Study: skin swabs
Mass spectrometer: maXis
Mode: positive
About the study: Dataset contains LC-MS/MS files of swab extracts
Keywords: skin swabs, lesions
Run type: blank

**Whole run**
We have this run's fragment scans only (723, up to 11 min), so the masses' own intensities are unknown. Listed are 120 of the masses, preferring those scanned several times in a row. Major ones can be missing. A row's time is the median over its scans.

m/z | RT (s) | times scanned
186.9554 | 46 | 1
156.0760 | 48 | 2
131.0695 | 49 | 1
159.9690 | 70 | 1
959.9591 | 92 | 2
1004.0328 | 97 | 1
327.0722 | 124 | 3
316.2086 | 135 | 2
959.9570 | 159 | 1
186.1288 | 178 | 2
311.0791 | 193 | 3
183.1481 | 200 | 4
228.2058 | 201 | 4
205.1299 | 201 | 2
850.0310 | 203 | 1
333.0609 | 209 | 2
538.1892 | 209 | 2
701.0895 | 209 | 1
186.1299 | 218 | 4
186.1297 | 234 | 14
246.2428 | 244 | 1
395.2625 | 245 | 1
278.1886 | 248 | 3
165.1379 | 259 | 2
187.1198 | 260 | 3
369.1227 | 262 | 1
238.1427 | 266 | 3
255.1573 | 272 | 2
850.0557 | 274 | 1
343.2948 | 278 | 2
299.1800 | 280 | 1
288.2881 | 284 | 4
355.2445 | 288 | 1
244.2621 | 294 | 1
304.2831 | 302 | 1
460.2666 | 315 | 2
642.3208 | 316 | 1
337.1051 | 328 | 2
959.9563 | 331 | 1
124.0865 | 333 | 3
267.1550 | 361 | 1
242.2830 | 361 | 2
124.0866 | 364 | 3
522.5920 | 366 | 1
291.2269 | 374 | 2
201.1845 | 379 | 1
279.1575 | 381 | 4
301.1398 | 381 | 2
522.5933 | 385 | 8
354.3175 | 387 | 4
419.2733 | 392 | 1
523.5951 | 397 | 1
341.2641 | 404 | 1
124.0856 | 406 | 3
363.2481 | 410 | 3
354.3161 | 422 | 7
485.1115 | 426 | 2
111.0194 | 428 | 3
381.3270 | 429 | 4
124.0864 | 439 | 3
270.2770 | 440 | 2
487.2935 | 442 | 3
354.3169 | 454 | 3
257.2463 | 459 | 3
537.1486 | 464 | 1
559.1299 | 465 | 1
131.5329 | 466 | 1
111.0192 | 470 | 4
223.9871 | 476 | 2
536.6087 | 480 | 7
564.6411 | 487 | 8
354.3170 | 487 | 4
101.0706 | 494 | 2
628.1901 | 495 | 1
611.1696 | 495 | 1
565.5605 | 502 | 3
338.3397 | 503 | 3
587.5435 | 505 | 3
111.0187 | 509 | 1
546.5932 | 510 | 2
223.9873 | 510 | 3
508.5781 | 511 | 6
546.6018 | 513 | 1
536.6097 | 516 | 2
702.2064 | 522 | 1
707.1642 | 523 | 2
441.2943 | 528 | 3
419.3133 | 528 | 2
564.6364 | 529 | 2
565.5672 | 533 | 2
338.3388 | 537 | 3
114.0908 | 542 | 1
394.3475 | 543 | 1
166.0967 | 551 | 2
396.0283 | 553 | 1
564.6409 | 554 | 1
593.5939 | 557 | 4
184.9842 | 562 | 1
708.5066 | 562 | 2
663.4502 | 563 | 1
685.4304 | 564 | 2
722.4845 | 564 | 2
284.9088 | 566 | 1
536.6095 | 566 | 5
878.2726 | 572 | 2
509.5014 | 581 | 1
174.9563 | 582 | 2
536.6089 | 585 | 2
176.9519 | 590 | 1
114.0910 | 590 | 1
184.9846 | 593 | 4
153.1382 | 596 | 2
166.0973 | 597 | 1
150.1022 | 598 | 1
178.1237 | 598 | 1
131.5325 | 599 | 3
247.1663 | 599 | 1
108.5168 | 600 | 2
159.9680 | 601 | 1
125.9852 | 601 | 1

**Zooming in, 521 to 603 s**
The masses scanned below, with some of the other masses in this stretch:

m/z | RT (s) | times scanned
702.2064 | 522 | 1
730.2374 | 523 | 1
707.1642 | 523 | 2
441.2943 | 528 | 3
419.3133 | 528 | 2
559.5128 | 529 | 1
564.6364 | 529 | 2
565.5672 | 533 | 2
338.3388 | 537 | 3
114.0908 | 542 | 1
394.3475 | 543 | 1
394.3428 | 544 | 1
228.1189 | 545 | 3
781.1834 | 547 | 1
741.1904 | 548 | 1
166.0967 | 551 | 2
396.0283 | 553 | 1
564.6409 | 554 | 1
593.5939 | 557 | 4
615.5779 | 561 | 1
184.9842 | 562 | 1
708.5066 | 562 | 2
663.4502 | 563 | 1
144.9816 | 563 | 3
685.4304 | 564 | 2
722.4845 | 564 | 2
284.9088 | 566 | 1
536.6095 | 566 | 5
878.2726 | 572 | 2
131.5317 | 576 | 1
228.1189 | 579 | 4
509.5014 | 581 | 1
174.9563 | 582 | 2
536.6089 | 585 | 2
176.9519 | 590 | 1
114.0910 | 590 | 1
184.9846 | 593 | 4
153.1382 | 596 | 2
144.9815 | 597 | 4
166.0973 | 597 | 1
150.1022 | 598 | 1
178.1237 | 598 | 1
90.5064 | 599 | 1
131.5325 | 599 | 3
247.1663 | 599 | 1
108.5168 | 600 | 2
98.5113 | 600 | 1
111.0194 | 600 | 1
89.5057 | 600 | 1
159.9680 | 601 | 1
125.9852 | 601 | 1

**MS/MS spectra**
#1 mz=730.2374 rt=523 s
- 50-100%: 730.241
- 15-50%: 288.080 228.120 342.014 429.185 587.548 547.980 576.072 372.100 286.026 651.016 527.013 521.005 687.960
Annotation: Unknown.

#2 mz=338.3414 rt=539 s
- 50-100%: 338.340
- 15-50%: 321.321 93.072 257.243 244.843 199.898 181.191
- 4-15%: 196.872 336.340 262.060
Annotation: Ion formula probably C22H44NO+. A better scan would help confirm this. Much of the strong signal is not assigned to this ion.

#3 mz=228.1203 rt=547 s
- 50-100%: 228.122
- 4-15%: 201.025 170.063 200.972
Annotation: Composition C9H19NNaO4+; not identified further. This ion alone may not settle the call.

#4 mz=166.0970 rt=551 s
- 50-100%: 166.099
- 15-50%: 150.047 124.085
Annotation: C8H12N3O+; most likely C8H11N3O as [M+H]+. No structure assigned.

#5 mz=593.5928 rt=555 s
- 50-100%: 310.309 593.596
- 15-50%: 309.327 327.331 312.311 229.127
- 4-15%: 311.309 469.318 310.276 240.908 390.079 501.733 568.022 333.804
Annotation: Ion formula probably C38H77N2O2+. A better scan would help confirm this.
Peak formulas, by exact mass:
593.596 precursor
311.309 C19H39N2O+
310.309 C20H40NO+
310.276 C19H36NO2+
309.327 C20H41N2+
Ranked candidates for C38H76N2O2 [M+H]+:
CCCCCCCCCCCCCCCCCC(=O)NCCNC(=O)CCCCCCCCCCCCCCCCC: 0.27
CC(C)CCCCCCCCCCCCCCC(=O)NCCNC(=O)CCCCCCCCCCCCCCC(C)C: 0.04
something else: 0.69

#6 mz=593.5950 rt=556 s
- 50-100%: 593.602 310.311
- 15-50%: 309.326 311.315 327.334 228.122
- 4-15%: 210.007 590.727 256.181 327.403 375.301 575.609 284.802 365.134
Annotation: Tentatively CCCCCCCCCCCCCCCCCC(=O)NCCNC(=O)CCCCCCCCCCCCCCCCC or a related isomer (C38H76N2O2, [M+H]+). A better scan would help confirm this.
Peak formulas, by exact mass:
593.602 precursor
327.334 C20H43N2O+
310.311 C20H40NO+
309.326 C20H41N2+

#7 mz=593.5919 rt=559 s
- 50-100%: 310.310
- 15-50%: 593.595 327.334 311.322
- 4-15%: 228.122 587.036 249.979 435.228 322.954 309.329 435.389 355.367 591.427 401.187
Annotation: Ion formula probably C38H77N2O2+.
Peak formulas, by exact mass:
593.595 precursor
355.367 C22H47N2O+
327.334 C20H43N2O+
310.310 C20H40NO+
309.329 C20H41N2+
Ranked candidates for C38H76N2O2 [M+H]+:
CCCCCCCCCCCCCCCCCC(=O)NCCNC(=O)CCCCCCCCCCCCCCCCC: 0.46
something else: 0.54

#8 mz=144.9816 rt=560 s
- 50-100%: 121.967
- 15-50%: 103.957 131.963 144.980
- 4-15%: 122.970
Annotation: Likely inorganic or metal-containing ion.

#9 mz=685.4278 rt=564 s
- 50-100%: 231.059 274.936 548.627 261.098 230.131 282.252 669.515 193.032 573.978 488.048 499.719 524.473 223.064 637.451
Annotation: Ion formula probably C42H63NaO4P+. This ion alone may not settle the call.

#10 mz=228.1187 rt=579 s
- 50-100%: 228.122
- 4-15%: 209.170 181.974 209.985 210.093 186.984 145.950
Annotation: Composition C9H19NNaO4+; not identified further. This ion alone may not settle the call.

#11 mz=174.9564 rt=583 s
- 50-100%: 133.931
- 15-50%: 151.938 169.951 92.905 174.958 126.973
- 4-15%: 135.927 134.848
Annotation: Likely inorganic or metal-containing ion.

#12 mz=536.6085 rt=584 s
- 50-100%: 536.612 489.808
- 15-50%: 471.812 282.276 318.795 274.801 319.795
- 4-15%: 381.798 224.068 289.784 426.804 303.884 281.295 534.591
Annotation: Ion formula probably C37H78N+. A better scan would help confirm this. Much of the strong signal is not assigned to this ion.

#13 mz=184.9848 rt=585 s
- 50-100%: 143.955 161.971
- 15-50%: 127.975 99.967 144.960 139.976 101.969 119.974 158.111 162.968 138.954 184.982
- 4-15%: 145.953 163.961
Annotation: Likely inorganic or metal-containing ion. A better scan would help confirm this.

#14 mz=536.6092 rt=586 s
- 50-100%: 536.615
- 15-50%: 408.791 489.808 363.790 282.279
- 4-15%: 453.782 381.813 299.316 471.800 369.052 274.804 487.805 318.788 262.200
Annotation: Ion formula probably C37H78N+. A better scan would help confirm this.

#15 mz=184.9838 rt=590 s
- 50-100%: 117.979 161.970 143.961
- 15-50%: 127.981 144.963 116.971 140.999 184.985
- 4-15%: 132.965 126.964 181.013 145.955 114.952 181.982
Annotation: Likely inorganic or metal-containing ion.

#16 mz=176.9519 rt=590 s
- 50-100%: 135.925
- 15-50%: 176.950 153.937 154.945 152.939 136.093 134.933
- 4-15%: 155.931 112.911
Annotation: Likely inorganic or metal-containing ion. A better scan would help confirm this.

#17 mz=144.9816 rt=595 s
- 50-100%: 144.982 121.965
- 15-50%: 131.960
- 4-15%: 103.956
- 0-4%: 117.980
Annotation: Likely inorganic or metal-containing ion.

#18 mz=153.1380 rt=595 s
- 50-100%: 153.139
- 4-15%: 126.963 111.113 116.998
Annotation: Ion formula probably C9H17N2+. A better scan would help confirm this.

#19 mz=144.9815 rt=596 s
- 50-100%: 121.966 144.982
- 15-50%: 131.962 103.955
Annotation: Likely inorganic or metal-containing ion.

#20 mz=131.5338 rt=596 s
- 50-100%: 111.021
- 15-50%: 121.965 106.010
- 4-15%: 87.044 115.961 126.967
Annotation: Likely inorganic or metal-containing ion. A better scan would help confirm this.

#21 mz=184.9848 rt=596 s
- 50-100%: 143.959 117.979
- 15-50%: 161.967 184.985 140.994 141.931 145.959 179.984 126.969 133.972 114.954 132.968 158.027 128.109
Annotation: Likely inorganic or metal-containing ion. A better scan would help confirm this.

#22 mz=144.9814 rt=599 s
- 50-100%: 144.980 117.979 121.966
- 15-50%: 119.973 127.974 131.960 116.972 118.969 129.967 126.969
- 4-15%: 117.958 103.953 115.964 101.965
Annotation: Likely inorganic or metal-containing ion.

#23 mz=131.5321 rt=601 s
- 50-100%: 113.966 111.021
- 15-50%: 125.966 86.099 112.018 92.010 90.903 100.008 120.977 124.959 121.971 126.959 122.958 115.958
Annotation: Likely inorganic or metal-containing ion. A better scan would help confirm this.

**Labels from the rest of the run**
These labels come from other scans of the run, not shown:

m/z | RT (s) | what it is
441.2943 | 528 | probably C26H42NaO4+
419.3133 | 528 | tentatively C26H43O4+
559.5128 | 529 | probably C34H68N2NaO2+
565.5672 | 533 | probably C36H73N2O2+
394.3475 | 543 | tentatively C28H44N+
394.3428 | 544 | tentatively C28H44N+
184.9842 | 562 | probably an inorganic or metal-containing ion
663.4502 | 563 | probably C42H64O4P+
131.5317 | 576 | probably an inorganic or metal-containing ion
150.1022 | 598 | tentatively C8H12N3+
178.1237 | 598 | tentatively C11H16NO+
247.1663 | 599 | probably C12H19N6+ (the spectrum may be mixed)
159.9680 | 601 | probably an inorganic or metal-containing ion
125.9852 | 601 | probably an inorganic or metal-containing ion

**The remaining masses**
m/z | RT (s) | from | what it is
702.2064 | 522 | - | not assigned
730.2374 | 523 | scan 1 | not assigned
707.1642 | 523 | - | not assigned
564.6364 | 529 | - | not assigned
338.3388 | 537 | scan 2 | tentatively C22H44NO+ (the spectrum may be mixed)
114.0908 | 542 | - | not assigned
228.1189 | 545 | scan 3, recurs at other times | probably C9H19NNaO4+ (perhaps background, or a peak's tail)
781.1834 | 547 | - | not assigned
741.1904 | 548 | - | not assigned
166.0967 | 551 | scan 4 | probably C8H11N3O [M+H]+
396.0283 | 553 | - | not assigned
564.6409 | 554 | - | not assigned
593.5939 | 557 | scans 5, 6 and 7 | tentatively CCCCCCCCCCCCCCCCCC(=O)NCCNC(=O)CCCCCCCCCCCCCCCCC or an isomer, C38H76N2O2 [M+H]+, usually a lab contaminant
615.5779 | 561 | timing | probably [M+Na]+ of the molecule that gives 593.5939 (C38H76N2O2), usually a lab contaminant
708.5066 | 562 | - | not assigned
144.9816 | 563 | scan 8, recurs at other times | probably an inorganic or metal-containing ion (perhaps background, or a peak's tail)
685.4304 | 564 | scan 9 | tentatively C42H63NaO4P+
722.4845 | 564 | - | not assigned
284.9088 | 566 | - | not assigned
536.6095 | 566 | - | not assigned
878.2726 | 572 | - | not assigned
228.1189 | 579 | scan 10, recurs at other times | probably C9H19NNaO4+ (perhaps background, or a peak's tail)
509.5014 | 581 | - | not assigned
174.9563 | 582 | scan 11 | probably an inorganic or metal-containing ion
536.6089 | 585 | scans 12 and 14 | tentatively C37H78N+ (the spectrum may be mixed)
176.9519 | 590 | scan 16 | probably an inorganic or metal-containing ion
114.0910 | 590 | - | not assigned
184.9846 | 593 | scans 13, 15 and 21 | probably an inorganic or metal-containing ion
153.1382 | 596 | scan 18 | tentatively C9H17N2+
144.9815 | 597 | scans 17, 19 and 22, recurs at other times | probably an inorganic or metal-containing ion (perhaps background, or a peak's tail)
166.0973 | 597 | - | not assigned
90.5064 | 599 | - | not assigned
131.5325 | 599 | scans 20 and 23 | probably an inorganic or metal-containing ion
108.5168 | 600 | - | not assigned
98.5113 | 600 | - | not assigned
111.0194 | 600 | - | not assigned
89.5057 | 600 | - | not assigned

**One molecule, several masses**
- At 557 s, 2 masses probably come from one molecule, tentatively CCCCCCCCCCCCCCCCCC(=O)NCCNC(=O)CCCCCCCCCCCCCCCCC or an isomer (C38H76N2O2), usually a lab contaminant: 593.5939 [M+H]+ and 615.5779 [M+Na]+.